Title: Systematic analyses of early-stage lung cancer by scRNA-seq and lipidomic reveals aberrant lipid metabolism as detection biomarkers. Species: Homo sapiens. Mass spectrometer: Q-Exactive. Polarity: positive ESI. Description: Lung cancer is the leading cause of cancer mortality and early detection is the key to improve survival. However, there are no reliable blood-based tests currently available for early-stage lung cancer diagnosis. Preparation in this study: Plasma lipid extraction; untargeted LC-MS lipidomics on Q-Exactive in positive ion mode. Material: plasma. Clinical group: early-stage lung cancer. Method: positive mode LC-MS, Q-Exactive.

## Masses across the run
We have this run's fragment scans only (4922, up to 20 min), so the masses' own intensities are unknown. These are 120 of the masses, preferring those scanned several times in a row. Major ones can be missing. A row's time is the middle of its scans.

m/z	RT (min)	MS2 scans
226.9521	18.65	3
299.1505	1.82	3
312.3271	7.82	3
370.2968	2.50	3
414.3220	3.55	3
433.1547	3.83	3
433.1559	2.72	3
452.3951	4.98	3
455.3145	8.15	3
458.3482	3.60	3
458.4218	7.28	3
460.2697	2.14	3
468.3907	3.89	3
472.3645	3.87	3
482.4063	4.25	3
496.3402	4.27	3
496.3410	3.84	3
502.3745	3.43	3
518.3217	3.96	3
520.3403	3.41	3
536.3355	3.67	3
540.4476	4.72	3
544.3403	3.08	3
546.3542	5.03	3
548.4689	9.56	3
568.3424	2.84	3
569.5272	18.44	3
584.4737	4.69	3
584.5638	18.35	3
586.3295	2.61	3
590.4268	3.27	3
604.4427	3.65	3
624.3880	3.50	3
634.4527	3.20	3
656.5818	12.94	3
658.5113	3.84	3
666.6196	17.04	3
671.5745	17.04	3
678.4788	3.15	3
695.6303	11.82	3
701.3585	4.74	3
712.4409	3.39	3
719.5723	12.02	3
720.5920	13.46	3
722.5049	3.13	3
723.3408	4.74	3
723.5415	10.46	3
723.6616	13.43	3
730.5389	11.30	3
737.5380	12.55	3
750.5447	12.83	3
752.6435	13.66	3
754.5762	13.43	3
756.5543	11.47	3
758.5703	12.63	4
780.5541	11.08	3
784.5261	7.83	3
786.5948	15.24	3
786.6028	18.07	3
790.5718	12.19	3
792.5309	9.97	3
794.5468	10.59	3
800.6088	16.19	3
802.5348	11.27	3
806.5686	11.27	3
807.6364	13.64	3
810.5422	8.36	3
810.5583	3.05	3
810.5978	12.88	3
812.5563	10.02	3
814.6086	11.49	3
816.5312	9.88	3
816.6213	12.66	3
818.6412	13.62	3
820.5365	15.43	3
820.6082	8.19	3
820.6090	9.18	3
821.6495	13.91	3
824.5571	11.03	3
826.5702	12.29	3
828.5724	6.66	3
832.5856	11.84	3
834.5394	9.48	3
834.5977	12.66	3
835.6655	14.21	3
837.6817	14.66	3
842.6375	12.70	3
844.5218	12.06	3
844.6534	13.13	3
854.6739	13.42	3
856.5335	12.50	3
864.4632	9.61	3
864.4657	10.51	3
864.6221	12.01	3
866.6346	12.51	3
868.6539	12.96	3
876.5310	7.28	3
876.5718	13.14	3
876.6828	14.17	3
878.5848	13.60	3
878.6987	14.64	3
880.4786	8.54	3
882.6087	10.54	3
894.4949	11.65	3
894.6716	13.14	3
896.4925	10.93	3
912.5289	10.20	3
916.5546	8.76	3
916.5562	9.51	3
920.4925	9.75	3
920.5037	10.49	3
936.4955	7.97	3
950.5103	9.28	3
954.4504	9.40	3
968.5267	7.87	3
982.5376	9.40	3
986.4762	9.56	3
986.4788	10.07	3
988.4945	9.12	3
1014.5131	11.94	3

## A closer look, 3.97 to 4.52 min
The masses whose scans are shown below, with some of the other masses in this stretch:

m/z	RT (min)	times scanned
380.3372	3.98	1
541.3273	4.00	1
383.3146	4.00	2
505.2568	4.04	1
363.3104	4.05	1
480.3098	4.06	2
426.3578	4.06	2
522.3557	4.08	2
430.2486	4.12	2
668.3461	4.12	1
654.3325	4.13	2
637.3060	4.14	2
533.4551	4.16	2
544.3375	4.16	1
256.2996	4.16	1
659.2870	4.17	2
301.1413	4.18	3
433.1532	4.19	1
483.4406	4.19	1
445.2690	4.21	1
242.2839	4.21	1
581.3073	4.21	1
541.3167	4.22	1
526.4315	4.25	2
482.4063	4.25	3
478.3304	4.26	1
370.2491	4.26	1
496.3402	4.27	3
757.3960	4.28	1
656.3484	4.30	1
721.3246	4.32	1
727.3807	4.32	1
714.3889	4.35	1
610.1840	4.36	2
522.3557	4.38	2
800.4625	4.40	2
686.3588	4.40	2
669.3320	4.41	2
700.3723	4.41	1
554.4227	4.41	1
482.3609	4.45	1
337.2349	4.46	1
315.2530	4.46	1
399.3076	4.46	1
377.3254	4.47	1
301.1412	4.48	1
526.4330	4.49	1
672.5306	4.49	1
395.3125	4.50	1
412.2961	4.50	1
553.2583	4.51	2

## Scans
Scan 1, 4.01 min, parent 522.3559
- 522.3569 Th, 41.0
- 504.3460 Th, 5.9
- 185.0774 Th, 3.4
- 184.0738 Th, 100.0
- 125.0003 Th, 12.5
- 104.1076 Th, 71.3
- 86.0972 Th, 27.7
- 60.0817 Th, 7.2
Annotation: Level 3: LPC 18:1 | C26H52NO7P | [M+H]+.
Annotated peaks: 60.0817 C3H10N+; 86.0972 C5H12N+; 104.1076 C5H14NO+; 125.0003 C2H6O4P+; 184.0738 C5H15NO4P+; 504.3460 C26H51NO6P+ (H2O lost); 522.3569 C26H53NO7P+ precursor

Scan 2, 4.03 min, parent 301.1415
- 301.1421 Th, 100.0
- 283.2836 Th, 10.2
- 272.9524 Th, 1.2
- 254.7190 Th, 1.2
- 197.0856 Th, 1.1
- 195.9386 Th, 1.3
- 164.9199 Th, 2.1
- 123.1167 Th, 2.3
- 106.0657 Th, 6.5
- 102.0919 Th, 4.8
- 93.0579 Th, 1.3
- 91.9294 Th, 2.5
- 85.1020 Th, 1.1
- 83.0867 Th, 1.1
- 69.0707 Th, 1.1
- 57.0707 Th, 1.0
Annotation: Fragments with one fitting formula: 106.0657 C7H8N+, 85.1020 C6H13+, 83.0867 C6H11+, 69.0707 C5H9+, 57.0707 C4H9+.

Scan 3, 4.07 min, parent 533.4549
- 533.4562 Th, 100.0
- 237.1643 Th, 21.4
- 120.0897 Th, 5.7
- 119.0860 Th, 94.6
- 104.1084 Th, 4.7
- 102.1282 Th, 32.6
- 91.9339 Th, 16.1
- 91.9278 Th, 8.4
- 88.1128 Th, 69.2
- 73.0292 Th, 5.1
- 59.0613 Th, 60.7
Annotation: Ion formula C32H62NaO4+; adduct and structure open. This ion alone may not settle the call.

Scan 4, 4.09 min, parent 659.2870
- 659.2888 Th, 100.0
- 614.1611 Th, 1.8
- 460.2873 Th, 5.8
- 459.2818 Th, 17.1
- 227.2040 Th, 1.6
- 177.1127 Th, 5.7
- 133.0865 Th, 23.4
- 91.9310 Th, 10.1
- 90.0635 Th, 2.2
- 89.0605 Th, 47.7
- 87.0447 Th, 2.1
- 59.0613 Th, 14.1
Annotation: Tentatively CC(C)(C)c1ccc(OP2(=O)OCC3(CO2)COP(=O)(Oc2ccc(C(C)(C)C)cc2C(C)(C)C)OC3)c(C(C)(C)C)c1 (C33H50O8P2, [M+Na]+). This ion alone may not settle the call.
Annotated peaks: 87.0447 C4H7O2+; 659.2888 C33H50NaO8P2+ precursor

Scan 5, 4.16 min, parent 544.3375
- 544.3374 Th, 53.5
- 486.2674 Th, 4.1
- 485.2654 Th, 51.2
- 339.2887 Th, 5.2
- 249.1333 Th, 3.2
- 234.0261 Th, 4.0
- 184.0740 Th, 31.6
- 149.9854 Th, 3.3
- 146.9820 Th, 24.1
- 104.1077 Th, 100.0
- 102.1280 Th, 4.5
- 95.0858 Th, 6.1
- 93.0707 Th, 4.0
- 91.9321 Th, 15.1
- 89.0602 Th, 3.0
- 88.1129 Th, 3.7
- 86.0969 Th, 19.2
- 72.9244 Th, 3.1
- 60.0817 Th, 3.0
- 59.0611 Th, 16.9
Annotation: Elutes with scan 1, and together they fit one molecule, C26H52NO7P, as [M+H]+ there and [M+Na]+ here. So this ion is probably C26H52NNaO7P+.
Annotated peaks: 86.0969 C5H12N+; 93.0707 C7H9+; 95.0858 C7H11+; 102.1280 C6H16N+; 104.1077 C5H14NO+; 146.9820 C2H5NaO4P+; 485.2654 C23H43NaO7P+ (C3H9N lost); 544.3374 C26H52NNaO7P+ precursor

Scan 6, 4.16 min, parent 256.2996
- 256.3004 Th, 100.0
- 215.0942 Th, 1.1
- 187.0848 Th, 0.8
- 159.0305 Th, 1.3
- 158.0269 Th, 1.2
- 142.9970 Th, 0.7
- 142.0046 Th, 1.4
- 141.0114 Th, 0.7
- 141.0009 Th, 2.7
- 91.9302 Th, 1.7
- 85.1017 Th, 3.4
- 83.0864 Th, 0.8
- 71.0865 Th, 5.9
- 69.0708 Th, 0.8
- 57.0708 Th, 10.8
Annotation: Ion formula C17H38N+; adduct and structure open. A better scan would help confirm this.
Annotated peaks: 57.0708 C4H9+ (C13H29N lost); 69.0708 C5H9+; 71.0865 C5H11+ (C12H27N lost); 83.0864 C6H11+; 85.1017 C6H13+ (C11H25N lost); 256.3004 C17H38N+ precursor

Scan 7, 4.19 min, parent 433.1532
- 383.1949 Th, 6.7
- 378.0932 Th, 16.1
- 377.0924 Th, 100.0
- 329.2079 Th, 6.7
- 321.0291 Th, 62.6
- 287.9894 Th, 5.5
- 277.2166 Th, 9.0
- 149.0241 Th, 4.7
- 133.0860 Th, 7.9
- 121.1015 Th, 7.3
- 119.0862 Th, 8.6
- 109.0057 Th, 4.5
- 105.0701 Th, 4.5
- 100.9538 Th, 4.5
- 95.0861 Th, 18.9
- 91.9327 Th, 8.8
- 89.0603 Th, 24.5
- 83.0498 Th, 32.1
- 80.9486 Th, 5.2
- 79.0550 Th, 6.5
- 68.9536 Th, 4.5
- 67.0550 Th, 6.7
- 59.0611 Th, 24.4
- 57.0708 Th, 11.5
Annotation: Tentative formulas, best first: C21H26N2O6P+, score 0.16; C19H29O9S+, score 0.12. Mass differences fit C4H8 to 377.0924. Fragments with one fitting formula: 119.0862 C9H11+, 95.0861 C7H11+, 89.0603 C4H9O2+, 79.0550 C6H7+, 67.0550 C5H7+, 59.0611 C2H7N2+, 57.0708 C4H9+.

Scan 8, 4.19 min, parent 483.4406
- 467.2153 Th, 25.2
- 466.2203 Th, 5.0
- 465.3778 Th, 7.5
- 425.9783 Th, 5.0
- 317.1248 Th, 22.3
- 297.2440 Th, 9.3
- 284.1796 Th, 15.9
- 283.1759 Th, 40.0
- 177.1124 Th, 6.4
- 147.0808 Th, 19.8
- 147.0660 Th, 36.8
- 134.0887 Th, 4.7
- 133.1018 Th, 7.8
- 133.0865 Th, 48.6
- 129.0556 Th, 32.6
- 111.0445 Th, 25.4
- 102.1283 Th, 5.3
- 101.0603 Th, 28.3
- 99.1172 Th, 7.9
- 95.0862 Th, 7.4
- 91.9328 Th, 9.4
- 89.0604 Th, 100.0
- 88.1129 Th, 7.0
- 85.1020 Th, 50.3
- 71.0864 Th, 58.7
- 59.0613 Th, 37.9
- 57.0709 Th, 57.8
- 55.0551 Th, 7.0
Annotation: Likely formula C30H58O4 ([M+H]+, ion C30H59O4+). Class: Fatty Acyls.
Annotated peaks: 55.0551 C4H7+; 57.0709 C4H9+; 71.0864 C5H11+; 85.1020 C6H13+; 95.0862 C7H11+; 99.1172 C7H15+; 101.0603 C5H9O2+; 111.0445 C6H7O2+; 129.0556 C6H9O3+; 133.1018 C10H13+; 147.0660 C6H11O4+; 147.0808 C10H11O+; 297.2440 C18H33O3+ (C12H26O lost)
Possible structures for C30H58O4 [M+H]+ (probability): bis(10-methylundecyl) hexanedioate, CC(C)CCCCCCCCCOC(=O)CCCCC(=O)OCCCCCCCCCC(C)C, p=0.07; didodecyl hexanedioate, CCCCCCCCCCCCOC(=O)CCCCC(=O)OCCCCCCCCCCCC, p=0.04; other, p=0.89

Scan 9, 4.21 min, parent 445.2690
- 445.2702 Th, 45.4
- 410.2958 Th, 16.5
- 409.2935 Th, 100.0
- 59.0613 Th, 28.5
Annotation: Mass differences fit HCl to 409.2935. Fragments with one fitting formula: 59.0613 C2H7N2+.

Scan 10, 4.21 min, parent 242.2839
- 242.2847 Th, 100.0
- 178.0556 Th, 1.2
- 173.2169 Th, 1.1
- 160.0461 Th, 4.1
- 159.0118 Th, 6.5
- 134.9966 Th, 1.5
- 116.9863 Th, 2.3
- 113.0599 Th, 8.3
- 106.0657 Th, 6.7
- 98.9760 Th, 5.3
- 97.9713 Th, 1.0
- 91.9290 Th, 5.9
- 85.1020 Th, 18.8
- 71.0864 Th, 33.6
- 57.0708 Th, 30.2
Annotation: Ion formula C16H36N+; adduct and structure open. Class: Organonitrogen compounds. A better scan would help confirm this.
Annotated peaks: 57.0708 C4H9+ (C12H27N lost); 71.0864 C5H11+ (C11H25N lost); 85.1020 C6H13+ (C10H23N lost); 242.2847 C16H36N+ precursor

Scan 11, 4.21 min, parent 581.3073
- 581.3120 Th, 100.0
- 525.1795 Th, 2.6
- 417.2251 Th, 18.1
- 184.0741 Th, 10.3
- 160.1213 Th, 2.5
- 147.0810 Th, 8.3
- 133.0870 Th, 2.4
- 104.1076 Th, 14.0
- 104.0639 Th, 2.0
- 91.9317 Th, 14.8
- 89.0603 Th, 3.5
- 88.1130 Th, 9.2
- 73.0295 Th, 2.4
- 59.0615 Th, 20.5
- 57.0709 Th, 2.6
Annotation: Fragments with one fitting formula: 104.1076 C5H14NO+, 89.0603 C4H9O2+, 88.1130 C5H14N+, 73.0295 C3H5O2+, 59.0615 C2H7N2+, 57.0709 C4H9+.

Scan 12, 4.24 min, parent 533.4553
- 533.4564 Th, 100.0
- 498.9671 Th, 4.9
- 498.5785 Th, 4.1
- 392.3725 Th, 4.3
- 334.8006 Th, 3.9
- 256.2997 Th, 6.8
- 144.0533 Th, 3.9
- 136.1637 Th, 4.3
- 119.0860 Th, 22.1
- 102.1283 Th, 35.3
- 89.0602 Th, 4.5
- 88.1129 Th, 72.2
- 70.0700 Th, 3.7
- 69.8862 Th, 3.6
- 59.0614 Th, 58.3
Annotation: Ion formula C32H62NaO4+; adduct and structure open. This ion alone may not settle the call. Some main peaks are unassigned, so the spectrum may be mixed.

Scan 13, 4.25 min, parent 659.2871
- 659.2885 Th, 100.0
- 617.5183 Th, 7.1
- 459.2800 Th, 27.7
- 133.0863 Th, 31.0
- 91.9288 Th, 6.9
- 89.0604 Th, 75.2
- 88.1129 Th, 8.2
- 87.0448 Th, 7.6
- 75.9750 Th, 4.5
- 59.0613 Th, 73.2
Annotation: Tentatively CC(C)(C)c1ccc(OP2(=O)OCC3(CO2)COP(=O)(Oc2ccc(C(C)(C)C)cc2C(C)(C)C)OC3)c(C(C)(C)C)c1 (C33H50O8P2, [M+Na]+). This ion alone may not settle the call.
Annotated peaks: 87.0448 C4H7O2+; 659.2885 C33H50NaO8P2+ precursor

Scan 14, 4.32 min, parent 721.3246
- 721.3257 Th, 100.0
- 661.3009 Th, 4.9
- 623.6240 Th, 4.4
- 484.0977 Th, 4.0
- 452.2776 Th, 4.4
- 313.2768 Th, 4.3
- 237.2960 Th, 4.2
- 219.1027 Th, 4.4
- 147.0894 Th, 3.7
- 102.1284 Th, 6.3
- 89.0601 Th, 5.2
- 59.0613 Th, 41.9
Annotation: Fragments with one fitting formula: 102.1284 C6H16N+, 89.0601 C4H9O2+, 59.0613 C2H7N2+.

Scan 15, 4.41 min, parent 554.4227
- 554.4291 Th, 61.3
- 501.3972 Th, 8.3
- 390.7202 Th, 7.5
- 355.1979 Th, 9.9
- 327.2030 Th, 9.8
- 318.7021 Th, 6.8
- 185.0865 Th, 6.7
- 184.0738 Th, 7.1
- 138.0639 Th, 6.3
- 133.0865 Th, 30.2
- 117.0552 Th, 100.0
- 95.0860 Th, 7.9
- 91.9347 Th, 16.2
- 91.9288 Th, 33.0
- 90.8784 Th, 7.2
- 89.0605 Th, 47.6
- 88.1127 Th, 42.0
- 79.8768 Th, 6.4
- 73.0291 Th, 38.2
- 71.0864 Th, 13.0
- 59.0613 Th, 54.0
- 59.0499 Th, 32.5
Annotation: Best ion formula, uncertain: C28H60NO9+.
Annotated peaks: 59.0499 C3H7O+; 71.0864 C5H11+; 73.0291 C3H5O2+; 89.0605 C4H9O2+; 95.0860 C7H11+; 117.0552 C5H9O3+; 133.0865 C6H13O3+; 327.2030 C14H31O8+; 355.1979 C15H31O9+ (C13H29N lost); 554.4291 C28H60NO9+ precursor

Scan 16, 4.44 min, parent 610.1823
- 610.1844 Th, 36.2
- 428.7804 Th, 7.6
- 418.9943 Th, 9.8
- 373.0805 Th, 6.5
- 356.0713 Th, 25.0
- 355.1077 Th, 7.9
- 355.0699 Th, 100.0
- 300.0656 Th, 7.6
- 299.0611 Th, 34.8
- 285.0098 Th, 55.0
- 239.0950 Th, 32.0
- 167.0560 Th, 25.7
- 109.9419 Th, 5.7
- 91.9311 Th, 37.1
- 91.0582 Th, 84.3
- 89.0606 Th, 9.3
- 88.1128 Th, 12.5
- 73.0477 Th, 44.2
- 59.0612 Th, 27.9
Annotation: Likely siloxane background ion.

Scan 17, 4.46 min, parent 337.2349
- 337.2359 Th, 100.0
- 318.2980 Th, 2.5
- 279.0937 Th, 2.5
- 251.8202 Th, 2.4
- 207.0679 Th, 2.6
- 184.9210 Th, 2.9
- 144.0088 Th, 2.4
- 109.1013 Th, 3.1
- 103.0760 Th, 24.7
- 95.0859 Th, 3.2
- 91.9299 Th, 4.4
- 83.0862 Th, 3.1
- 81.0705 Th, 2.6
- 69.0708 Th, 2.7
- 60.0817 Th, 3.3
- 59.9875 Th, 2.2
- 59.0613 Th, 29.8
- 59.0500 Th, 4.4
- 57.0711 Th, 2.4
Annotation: Ion formula C18H34NaO4+; adduct and structure open. This ion alone may not settle the call.
Annotated peaks: 57.0711 C4H9+; 59.0500 C3H7O+; 69.0708 C5H9+; 81.0705 C6H9+; 83.0862 C6H11+; 95.0859 C7H11+; 103.0760 C5H11O2+; 109.1013 C8H13+; 337.2359 C18H34NaO4+ precursor

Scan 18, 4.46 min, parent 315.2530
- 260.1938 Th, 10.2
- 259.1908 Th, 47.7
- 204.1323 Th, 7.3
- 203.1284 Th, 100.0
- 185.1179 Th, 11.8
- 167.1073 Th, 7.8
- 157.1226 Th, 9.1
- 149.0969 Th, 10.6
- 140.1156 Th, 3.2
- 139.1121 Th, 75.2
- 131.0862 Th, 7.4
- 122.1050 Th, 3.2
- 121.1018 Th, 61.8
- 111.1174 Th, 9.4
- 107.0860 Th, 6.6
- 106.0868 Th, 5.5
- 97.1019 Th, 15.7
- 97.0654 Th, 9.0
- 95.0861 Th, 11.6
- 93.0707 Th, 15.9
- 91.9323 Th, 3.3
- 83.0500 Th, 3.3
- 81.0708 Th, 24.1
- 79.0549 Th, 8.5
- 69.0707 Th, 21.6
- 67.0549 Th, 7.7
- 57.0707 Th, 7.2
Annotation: C18H34O4, seen as [M+H]+. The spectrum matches Dibutyl sebacate, CCCCOC(=O)CCCCCCCCC(=O)OCCCC (MSI level 2). Belongs to Lipids and lipid-like molecules > Fatty Acyls.
Annotated peaks: 57.0707 C4H9+; 67.0549 C5H7+; 69.0707 C5H9+; 79.0549 C6H7+; 81.0708 C6H9+; 83.0500 C5H7O+; 93.0707 C7H9+; 95.0861 C7H11+; 97.0654 C6H9O+; 97.1019 C7H13+; 107.0860 C8H11+; 111.1174 C8H15+; 121.1018 C9H13+; 131.0862 C10H11+; 139.1121 C9H15O+ (C9H20O3 lost); 149.0969 C10H13O+; 157.1226 C9H17O2+ (C9H18O2 lost); 167.1073 C10H15O2+; 185.1179 C10H17O3+ (C8H18O lost); 203.1284 C10H19O4+ (C8H16 lost); 259.1908 C14H27O4+ (C4H8 lost)

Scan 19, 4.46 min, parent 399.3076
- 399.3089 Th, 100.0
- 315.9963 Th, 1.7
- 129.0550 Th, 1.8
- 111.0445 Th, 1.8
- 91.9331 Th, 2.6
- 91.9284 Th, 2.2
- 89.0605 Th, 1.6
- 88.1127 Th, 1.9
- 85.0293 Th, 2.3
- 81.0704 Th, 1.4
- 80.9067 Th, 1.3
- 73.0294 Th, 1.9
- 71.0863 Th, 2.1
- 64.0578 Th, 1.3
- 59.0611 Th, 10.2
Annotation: Ion formula C21H44NaO5+; adduct and structure open. This ion alone may not settle the call.

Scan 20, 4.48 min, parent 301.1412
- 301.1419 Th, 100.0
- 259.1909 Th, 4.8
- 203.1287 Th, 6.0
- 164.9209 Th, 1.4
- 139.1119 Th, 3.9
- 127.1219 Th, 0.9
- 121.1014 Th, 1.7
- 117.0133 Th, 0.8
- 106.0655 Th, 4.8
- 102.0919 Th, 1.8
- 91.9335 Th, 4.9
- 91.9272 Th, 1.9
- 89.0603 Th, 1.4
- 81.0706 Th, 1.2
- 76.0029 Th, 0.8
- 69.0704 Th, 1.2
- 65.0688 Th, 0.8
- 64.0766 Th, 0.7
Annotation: Fragments with one fitting formula: 106.0655 C7H8N+, 89.0603 C4H9O2+, 81.0706 C6H9+, 69.0704 C5H9+.

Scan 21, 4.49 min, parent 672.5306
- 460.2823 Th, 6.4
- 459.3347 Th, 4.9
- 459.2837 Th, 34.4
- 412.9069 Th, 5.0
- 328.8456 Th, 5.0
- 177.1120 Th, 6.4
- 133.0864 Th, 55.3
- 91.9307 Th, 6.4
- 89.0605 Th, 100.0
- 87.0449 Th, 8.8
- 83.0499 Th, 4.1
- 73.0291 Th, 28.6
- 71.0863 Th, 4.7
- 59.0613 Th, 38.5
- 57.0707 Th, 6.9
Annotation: Best ion formula, uncertain: C34H74NO11+. A better scan would help confirm this.
Annotated peaks: 57.0707 C4H9+; 71.0863 C5H11+; 73.0291 C3H5O2+; 83.0499 C5H7O+; 87.0449 C4H7O2+; 89.0605 C4H9O2+; 133.0864 C6H13O3+; 177.1120 C8H17O4+; 459.2837 C20H43O11+
Possible structures for C34H70O11 [M+NH4]+ (probability): CCCCCCCCCCCCCCOCCOCCOCCOCCOCCOCCOCCOCCOCCOCCO, p=0.11; other, p=0.89

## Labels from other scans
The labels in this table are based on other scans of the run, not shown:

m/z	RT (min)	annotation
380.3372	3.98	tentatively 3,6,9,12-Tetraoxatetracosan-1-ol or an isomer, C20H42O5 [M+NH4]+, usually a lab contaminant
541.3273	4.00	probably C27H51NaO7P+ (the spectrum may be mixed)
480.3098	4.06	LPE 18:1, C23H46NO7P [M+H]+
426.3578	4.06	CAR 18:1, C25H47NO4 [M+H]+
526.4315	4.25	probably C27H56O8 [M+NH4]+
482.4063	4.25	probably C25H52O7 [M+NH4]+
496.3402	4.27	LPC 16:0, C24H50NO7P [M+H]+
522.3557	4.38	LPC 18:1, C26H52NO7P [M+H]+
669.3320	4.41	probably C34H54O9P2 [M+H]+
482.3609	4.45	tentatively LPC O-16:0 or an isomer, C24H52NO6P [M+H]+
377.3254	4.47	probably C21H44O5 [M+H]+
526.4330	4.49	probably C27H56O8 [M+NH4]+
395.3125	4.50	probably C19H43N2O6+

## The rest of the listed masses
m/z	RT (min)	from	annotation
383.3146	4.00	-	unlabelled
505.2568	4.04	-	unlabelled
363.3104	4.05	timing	probably [M+H]+ of the molecule that gives 380.3372 (tentatively 3,6,9,12-Tetraoxatetracosan-1-ol or an isomer), usually a lab contaminant
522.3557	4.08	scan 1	LPC 18:1, C26H52NO7P [M+H]+
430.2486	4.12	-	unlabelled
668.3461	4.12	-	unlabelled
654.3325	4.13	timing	probably [M+NH4]+ of the molecule that gives 659.2870 (C33H50O8P2), usually a lab contaminant
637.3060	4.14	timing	probably [M+H]+ of the molecule that gives 659.2870 (C33H50O8P2), usually a lab contaminant
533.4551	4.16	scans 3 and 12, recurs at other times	probably C32H62NaO4+ (perhaps background, or a peak's tail)
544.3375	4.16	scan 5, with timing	probably [M+Na]+ of the molecule that gives 522.3557 (LPC 18:1)
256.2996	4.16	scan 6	probably C17H38N+
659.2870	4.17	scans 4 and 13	tentatively CC(C)(C)c1ccc(OP2(=O)OCC3(CO2)COP(=O)(Oc2ccc(C(C)(C)C)cc2C(C)(C)C)OC3)c(C(C)(C)C)c1, C33H50O8P2 [M+Na]+, usually a lab contaminant
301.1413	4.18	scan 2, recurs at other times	unlabelled (perhaps background, or a peak's tail)
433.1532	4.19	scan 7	unlabelled
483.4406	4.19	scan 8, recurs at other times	probably C30H58O4 [M+H]+ (perhaps background, or a peak's tail)
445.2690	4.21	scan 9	unlabelled
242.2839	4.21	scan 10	probably C16H36N+
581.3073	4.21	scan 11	unlabelled
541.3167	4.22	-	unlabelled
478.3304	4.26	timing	probably [M+H-H2O]+ of the molecule that gives 496.3402 (LPC 16:0)
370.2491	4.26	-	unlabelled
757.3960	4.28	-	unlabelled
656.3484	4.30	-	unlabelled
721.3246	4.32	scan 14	unlabelled
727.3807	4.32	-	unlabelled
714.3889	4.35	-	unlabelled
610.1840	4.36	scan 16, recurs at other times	probably a siloxane background ion (perhaps background, or a peak's tail)
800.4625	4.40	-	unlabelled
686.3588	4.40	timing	probably [M+NH4]+ of the molecule that gives 669.3320 (C34H54O9P2)
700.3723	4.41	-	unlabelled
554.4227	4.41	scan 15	tentatively C28H60NO9+
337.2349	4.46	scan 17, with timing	probably [M+Na]+ of the molecule that gives 315.2530 (putatively Dibutyl sebacate), usually a lab contaminant
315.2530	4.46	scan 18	putatively Dibutyl sebacate, C18H34O4 [M+H]+, usually a lab contaminant
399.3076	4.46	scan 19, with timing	probably [M+Na]+ of the molecule that gives 377.3254 (C21H44O5)
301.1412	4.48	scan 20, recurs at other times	unlabelled (perhaps background, or a peak's tail)
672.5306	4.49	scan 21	tentatively C34H74NO11+, in a PEG-type series, so probably a contaminant
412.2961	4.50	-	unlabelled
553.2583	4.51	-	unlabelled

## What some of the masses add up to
- At 3.98 min, 2 masses probably come from one molecule, tentatively 3,6,9,12-Tetraoxatetracosan-1-ol or an isomer (C20H42O5), usually a lab contaminant: 380.3372 [M+NH4]+ and 363.3104 [M+H]+.
- At 4.08 min, 2 masses probably come from one molecule, LPC 18:1 (C26H52NO7P): 522.3557 [M+H]+ and 544.3375 [M+Na]+.
- At 4.17 min, 3 masses probably come from one molecule, tentatively CC(C)(C)c1ccc(OP2(=O)OCC3(CO2)COP(=O)(Oc2ccc(C(C)(C)C)cc2C(C)(C)C)OC3)c(C(C)(C)C)c1 (C33H50O8P2), usually a lab contaminant: 659.2870 [M+Na]+, 637.3060 [M+H]+ and 654.3325 [M+NH4]+.
- At 4.27 min, 2 masses probably come from one molecule, LPC 16:0 (C24H50NO7P): 496.3402 [M+H]+ and 478.3304 [M+H-H2O]+.
- At 4.41 min, 2 masses probably come from one molecule, C34H54O9P2: 669.3320 [M+H]+ and 686.3588 [M+NH4]+.
- At 4.46 min, 2 masses probably come from one molecule, putatively Dibutyl sebacate (C18H34O4), usually a lab contaminant: 315.2530 [M+H]+ and 337.2349 [M+Na]+.
- At 4.47 min, 2 masses probably come from one molecule, C21H44O5: 377.3254 [M+H]+ and 399.3076 [M+Na]+.